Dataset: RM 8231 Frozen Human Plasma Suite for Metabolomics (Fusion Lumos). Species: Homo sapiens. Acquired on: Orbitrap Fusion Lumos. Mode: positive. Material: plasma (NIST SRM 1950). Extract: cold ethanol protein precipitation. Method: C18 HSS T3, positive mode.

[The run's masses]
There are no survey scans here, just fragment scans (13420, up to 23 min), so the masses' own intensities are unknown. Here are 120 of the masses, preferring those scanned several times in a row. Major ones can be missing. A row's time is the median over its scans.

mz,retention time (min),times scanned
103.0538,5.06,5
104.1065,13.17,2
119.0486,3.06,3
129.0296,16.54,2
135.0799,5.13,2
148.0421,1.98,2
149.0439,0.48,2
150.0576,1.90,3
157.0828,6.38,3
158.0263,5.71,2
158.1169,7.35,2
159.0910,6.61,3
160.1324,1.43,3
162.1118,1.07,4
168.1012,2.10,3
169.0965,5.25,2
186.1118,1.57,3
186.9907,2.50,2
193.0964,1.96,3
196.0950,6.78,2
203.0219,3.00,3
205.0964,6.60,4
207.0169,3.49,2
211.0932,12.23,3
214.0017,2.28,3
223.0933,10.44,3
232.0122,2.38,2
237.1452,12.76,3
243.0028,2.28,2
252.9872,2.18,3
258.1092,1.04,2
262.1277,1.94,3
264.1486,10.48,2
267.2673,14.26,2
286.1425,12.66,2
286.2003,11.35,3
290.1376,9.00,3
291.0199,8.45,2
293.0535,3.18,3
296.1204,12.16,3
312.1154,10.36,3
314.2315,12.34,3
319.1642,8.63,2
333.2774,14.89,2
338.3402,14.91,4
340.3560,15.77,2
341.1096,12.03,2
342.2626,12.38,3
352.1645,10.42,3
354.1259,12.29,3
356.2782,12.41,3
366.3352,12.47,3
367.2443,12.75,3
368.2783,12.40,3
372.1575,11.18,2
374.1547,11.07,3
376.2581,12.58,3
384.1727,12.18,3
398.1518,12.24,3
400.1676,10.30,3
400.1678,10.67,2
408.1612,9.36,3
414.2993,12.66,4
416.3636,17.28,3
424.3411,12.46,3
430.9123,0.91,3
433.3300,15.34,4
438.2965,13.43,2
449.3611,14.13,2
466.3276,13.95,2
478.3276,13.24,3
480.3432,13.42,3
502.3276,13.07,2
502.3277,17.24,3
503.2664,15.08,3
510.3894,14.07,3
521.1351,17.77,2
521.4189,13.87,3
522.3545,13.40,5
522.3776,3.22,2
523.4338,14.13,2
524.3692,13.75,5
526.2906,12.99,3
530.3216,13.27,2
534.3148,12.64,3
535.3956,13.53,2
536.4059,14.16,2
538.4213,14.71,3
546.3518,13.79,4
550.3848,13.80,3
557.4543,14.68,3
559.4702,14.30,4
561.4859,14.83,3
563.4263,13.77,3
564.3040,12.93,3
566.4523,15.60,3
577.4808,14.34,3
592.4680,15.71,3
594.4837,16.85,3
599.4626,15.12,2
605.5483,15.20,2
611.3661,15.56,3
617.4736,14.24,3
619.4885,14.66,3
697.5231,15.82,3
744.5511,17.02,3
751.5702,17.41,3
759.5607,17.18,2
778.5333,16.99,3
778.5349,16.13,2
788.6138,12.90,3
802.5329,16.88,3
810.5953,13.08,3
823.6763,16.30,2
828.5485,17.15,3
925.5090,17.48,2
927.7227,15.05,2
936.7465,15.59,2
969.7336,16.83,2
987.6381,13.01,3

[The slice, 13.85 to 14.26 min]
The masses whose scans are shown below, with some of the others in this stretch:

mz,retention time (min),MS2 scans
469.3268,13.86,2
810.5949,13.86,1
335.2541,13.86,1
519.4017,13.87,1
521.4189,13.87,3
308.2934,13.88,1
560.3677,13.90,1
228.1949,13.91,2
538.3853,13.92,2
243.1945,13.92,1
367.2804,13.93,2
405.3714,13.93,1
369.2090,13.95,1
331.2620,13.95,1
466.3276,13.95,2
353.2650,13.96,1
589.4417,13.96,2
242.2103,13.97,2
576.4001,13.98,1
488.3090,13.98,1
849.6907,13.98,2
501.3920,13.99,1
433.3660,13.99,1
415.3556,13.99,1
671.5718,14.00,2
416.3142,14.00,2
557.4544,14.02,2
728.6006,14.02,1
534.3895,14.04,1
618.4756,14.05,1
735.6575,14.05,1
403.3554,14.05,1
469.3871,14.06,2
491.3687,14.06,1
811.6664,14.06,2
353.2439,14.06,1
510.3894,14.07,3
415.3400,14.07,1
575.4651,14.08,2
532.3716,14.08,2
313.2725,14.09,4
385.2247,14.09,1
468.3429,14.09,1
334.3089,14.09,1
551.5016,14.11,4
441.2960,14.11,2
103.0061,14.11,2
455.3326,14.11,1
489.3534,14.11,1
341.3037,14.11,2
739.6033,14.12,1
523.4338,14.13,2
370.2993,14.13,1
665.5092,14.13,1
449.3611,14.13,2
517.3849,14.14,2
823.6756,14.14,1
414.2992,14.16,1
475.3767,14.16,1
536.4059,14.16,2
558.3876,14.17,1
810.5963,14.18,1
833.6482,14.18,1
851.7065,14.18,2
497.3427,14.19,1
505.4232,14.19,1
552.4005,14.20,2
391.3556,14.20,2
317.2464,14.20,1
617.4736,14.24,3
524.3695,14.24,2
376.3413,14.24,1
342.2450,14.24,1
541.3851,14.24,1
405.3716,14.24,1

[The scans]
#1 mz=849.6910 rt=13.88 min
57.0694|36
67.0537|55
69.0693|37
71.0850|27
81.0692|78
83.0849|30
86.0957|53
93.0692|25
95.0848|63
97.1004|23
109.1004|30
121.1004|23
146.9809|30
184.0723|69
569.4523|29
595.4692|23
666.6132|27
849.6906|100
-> Low-mass fragments fit 95.0848 C7H11+, 86.0957 C5H12N+, 81.0692 C6H9+, 69.0693 C5H9+, 67.0537 C5H7+.

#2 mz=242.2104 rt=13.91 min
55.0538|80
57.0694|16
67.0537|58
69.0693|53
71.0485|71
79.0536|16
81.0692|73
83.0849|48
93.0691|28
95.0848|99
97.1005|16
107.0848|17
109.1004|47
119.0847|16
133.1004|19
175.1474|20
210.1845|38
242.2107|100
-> The ion is C14H28NO2+. Estimated probability 1.00.

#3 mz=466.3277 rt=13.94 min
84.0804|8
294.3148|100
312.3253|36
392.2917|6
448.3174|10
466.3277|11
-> The ion is C23H49NO6P+.

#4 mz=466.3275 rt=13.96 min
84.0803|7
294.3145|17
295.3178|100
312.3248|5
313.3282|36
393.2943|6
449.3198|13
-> Best ion formula, uncertain: C23H49NO6P+.

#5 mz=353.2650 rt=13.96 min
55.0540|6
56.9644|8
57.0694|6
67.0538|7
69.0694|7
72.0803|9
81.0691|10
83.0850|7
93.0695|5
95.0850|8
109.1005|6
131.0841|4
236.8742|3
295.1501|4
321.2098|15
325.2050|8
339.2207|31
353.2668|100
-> Low-mass fragments fit 95.0850 C7H11+, 83.0850 C6H11+, 81.0691 C6H9+, 72.0803 C4H10N+, 69.0694 C5H9+.

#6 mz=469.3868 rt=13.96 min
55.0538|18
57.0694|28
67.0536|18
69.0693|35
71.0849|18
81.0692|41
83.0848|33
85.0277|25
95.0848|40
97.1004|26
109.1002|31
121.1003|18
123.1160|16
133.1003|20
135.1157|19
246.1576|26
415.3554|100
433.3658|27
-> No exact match. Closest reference: MG 24:1 ([M+H]+ 441.3938), shifted by +27.9949 (+CO). Ion C28H53O5+, neutral C28H52O5. The scaffold is a hypothesis.

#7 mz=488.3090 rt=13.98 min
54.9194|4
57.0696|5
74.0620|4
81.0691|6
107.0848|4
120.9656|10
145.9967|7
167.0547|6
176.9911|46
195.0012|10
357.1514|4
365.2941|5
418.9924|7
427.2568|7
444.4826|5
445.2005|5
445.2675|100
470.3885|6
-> Probably LPE O-18:1, C23H48NO6P, as [M+Na]+. Estimated probability 0.70.

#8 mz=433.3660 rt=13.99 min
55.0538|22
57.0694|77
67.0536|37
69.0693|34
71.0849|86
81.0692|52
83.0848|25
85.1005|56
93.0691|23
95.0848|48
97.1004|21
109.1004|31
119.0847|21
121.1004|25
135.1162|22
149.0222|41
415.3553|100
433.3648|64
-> Appears at about the same time as scan 6, and the two masses fit one molecule, C28H52O5, as [M+H]+ there and [M+H-2H2O]+ here. That would make the ion C28H49O3+.

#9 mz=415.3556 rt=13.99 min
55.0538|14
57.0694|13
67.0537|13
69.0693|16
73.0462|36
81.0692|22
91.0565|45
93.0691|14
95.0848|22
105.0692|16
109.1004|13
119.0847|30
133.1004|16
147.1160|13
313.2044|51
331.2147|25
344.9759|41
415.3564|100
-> Best ion formula, uncertain: C28H47O2+. Estimated probability 0.74.

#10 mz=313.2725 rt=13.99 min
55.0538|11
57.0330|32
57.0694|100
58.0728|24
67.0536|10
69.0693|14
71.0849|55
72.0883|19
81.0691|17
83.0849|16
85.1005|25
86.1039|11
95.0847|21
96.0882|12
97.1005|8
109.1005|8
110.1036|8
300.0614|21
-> Tentatively the lipid MG 16:0 (C19H38O4, [M+H-H2O]+). Estimated probability 0.50.

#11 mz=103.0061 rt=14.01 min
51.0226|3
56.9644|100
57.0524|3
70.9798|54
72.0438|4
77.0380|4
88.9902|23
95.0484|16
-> Probably not a sample metabolite as such: calcium adduct ion, CaC2H7O2+. Estimated probability 0.65.

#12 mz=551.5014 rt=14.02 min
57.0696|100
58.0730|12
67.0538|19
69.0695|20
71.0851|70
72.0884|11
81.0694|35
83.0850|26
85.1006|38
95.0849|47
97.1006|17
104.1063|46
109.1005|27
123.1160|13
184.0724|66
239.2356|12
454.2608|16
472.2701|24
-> Low-mass fragments fit 104.1063 C5H14NO+, 95.0849 C7H11+, 85.1006 C6H13+, 71.0851 C5H11+, 57.0696 C4H9+. Possible markers: 104.1063 (choline).

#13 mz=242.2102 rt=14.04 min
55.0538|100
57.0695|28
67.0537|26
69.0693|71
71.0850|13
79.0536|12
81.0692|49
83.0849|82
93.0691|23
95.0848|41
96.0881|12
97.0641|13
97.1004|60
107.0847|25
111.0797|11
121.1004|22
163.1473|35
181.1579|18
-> Best ion formula, uncertain: C14H28NO2+. Estimated probability 0.70.

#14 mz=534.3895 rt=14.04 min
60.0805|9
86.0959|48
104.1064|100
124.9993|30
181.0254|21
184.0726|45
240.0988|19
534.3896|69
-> Tentatively the lipid LPC O-20:2 (C28H56NO6P, [M+H]+). Estimated probability 0.64.

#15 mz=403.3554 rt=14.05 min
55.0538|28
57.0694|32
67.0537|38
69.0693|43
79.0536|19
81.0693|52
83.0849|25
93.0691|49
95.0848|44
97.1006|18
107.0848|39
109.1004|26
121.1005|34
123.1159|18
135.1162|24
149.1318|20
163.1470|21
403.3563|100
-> The ion is C27H47O2+. Estimated probability 1.00.

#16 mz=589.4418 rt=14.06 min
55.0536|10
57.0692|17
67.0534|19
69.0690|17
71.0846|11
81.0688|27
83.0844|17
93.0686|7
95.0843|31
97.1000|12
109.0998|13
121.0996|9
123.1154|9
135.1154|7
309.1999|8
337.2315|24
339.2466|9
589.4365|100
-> Low-mass fragments fit 83.0844 C6H11+, 81.0688 C6H9+, 69.0690 C5H9+, 67.0534 C5H7+, 57.0692 C4H9+.

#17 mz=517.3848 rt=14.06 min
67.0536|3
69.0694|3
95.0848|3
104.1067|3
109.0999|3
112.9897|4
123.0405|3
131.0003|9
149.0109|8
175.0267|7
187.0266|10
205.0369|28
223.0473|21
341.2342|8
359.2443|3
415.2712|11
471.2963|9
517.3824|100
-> Best ion formula, uncertain: C30H54NaO5+. Another ion of the same compound would help confirm this.

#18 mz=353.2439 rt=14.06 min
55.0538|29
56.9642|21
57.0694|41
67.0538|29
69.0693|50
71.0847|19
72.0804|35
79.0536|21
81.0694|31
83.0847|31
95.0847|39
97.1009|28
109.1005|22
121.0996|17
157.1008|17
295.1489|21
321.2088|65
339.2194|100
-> The ion is C22H34NaO2+. Another ion of the same compound would help confirm this. Estimated probability 0.97.

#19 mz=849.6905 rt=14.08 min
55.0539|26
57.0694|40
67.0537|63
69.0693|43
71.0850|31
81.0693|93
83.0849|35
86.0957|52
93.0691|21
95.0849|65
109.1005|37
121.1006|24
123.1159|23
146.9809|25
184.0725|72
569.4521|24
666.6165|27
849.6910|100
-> Low-mass fragments fit 95.0849 C7H11+, 86.0957 C5H12N+, 81.0693 C6H9+, 69.0693 C5H9+, 67.0537 C5H7+.

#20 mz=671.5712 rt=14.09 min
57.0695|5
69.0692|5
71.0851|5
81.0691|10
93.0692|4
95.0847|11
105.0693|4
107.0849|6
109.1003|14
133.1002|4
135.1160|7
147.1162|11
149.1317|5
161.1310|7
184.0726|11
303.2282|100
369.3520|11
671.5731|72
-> Tentatively the lipid CE 18:2 (C45H76O2, [M+Na]+). Estimated probability 0.55.

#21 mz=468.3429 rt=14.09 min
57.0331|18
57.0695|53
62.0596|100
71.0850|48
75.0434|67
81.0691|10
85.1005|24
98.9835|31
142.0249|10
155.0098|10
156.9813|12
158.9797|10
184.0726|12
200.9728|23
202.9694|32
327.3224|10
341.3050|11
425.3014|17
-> The ion is C23H51NO6P+. Estimated probability 1.00.

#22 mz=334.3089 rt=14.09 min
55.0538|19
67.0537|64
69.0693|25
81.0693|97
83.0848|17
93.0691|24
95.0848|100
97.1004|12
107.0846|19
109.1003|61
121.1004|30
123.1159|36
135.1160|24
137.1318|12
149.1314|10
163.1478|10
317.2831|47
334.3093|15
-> The ion is C22H40NO+. Estimated probability 1.00.

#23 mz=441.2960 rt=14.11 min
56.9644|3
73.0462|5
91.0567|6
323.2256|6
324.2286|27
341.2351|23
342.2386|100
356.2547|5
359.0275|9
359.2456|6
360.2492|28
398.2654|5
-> Best ion formula, uncertain: C26H42NaO4+. A better scan would help confirm this. Some main peaks are unassigned, so the spectrum may be mixed.

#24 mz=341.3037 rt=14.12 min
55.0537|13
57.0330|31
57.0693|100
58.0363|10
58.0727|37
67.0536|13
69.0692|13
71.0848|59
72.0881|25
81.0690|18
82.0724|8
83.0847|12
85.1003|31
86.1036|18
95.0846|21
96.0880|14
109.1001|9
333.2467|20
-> Probably MG 18:0, C21H42O4, as [M+H-H2O]+. Estimated probability 0.77.

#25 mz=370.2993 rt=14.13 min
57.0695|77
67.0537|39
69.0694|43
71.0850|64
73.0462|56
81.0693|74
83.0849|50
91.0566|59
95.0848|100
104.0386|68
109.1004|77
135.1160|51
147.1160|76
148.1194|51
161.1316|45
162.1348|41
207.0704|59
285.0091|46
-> Low-mass fragments fit 147.1160 C11H15+, 109.1004 C8H13+, 95.0848 C7H11+, 81.0693 C6H9+, 57.0695 C4H9+.

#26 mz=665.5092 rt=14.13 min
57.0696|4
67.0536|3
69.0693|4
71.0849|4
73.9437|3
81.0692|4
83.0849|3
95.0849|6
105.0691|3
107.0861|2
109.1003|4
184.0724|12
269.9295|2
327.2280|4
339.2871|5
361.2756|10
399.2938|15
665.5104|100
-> Low-mass fragments fit 109.1003 C8H13+, 95.0849 C7H11+, 81.0692 C6H9+, 69.0693 C5H9+, 57.0696 C4H9+.

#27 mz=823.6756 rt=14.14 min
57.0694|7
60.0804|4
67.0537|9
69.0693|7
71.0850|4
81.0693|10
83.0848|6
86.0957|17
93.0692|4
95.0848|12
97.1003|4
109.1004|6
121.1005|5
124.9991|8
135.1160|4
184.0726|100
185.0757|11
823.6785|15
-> Low-mass fragments fit 95.0848 C7H11+, 86.0957 C5H12N+, 81.0693 C6H9+, 69.0693 C5H9+, 67.0537 C5H7+.

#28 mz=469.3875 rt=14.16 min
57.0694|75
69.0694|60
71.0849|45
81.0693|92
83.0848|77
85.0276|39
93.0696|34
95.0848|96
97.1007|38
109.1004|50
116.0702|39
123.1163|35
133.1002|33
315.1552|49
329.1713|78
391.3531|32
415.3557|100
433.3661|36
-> Mass differences fit 2 H2O to 433.3661, 3 H2O to 415.3557. Low-mass fragments fit 95.0848 C7H11+, 83.0848 C6H11+, 81.0693 C6H9+, 69.0694 C5H9+, 57.0694 C4H9+.

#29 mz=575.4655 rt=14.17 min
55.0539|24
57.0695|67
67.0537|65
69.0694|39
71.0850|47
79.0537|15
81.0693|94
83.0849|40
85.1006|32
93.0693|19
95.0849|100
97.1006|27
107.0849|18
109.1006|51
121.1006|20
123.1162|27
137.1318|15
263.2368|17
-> Best ion formula, uncertain: C36H63O5+.

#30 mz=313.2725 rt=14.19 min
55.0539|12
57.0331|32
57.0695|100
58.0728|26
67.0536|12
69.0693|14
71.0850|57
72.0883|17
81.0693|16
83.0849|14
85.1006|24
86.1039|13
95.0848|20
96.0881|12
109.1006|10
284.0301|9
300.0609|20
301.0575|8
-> Tentatively the lipid MG 16:0 (C19H38O4, [M+H-H2O]+). Estimated probability 0.50.

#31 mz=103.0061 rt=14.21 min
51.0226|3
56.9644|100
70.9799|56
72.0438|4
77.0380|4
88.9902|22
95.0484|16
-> Probably not a sample metabolite as such: calcium adduct ion, CaC2H7O2+. Estimated probability 0.65.

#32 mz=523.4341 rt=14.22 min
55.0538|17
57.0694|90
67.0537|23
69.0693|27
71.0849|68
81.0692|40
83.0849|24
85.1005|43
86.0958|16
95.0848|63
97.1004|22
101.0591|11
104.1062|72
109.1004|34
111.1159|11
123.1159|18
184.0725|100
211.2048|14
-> Low-mass fragments fit 104.1062 C5H14NO+, 95.0848 C7H11+, 85.1005 C6H13+, 71.0849 C5H11+, 57.0694 C4H9+. Possible markers: 104.1062 (choline).

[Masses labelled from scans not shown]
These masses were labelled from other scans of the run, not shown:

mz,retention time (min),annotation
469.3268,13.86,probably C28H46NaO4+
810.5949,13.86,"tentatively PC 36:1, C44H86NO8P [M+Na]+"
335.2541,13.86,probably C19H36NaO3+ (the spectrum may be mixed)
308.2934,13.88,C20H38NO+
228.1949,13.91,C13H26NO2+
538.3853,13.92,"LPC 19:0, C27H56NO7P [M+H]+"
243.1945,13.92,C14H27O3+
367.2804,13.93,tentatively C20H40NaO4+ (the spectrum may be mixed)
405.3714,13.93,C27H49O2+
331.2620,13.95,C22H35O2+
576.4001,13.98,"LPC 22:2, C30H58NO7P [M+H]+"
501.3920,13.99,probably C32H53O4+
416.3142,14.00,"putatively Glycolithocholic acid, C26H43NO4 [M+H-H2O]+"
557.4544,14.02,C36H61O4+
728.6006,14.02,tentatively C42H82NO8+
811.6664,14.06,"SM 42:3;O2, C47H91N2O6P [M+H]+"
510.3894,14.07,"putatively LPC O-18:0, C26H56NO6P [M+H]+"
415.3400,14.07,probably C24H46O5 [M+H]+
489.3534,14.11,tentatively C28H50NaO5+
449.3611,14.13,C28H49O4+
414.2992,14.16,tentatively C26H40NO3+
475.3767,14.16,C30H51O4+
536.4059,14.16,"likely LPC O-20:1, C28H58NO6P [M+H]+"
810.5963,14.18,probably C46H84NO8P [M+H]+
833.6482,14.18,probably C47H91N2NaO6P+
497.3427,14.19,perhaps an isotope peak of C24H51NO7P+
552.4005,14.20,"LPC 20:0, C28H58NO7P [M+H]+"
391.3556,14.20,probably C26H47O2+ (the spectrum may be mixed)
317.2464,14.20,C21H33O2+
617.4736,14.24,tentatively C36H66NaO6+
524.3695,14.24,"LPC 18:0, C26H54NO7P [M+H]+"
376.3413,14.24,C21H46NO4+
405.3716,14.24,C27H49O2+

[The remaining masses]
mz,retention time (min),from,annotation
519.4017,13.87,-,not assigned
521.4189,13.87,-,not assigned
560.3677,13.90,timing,probably [M+Na]+ of the molecule that gives 538.3853 (LPC 19:0)
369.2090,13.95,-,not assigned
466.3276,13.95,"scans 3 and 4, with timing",probably [M+H]+ of the molecule that gives 488.3090 (likely LPE O-18:1)
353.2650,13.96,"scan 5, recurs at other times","not assigned (perhaps background, or a peak's tail)"
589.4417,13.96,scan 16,not assigned
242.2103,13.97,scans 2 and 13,C14H28NO2+
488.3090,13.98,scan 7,"likely LPE O-18:1, C23H48NO6P [M+Na]+"
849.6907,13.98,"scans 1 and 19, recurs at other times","not assigned (perhaps background, or a peak's tail)"
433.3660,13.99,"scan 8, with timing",probably [M+H-2H2O]+ of the molecule that gives 469.3871 (C28H52O5)
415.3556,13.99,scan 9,tentatively C28H47O2+
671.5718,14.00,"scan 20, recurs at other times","tentatively CE 18:2, C45H76O2 [M+Na]+ (perhaps background, or a peak's tail)"
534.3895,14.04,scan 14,"tentatively LPC O-20:2, C28H56NO6P [M+H]+"
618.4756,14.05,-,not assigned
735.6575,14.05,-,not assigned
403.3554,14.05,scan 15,C27H47O2+
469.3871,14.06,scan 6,probably C28H52O5 [M+H]+
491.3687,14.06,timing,probably [M+Na]+ of the molecule that gives 469.3871 (C28H52O5)
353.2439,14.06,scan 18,probably C22H34NaO2+
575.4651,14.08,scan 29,tentatively C36H63O5+
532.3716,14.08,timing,probably [M+Na]+ of the molecule that gives 510.3894 (putatively LPC O-18:0)
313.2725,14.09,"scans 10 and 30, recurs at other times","tentatively MG 16:0, C19H38O4 [M+H-H2O]+ (perhaps background, or a peak's tail)"
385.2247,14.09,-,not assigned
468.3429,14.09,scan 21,C23H51NO6P+
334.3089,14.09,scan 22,C22H40NO+
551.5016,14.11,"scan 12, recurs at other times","not assigned (perhaps background, or a peak's tail)"
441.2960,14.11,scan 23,tentatively C26H42NaO4+ (the spectrum may be mixed)
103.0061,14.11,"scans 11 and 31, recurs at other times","probably a calcium adduct ion (perhaps background, or a peak's tail)"
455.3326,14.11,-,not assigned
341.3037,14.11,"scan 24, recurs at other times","likely MG 18:0, C21H42O4 [M+H-H2O]+ (perhaps background, or a peak's tail)"
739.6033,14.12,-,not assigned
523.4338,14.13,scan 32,not assigned
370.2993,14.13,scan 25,not assigned
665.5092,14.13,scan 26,not assigned
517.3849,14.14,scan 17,tentatively C30H54NaO5+
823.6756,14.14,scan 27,not assigned
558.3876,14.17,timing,probably [M+Na]+ of the molecule that gives 536.4059 (likely LPC O-20:1)
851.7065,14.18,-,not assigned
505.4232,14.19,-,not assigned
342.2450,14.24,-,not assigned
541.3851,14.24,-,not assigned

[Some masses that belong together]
- At 13.92 min, 2 masses probably come from one molecule, LPC 19:0 (C27H56NO7P): 538.3853 [M+H]+ and 560.3677 [M+Na]+.
- At 13.98 min, 2 masses probably come from one molecule, likely LPE O-18:1 (C23H48NO6P): 488.3090 [M+Na]+ and 466.3276 [M+H]+.
- At 14.06 min, 3 masses probably come from one molecule, C28H52O5: 469.3871 [M+H]+, 491.3687 [M+Na]+ and 433.3660 [M+H-2H2O]+.
- At 14.07 min, 2 masses probably come from one molecule, putatively LPC O-18:0 (C26H56NO6P): 510.3894 [M+H]+ and 532.3716 [M+Na]+.
- At 14.16 min, 2 masses probably come from one molecule, likely LPC O-20:1 (C28H58NO6P): 536.4059 [M+H]+ and 558.3876 [M+Na]+.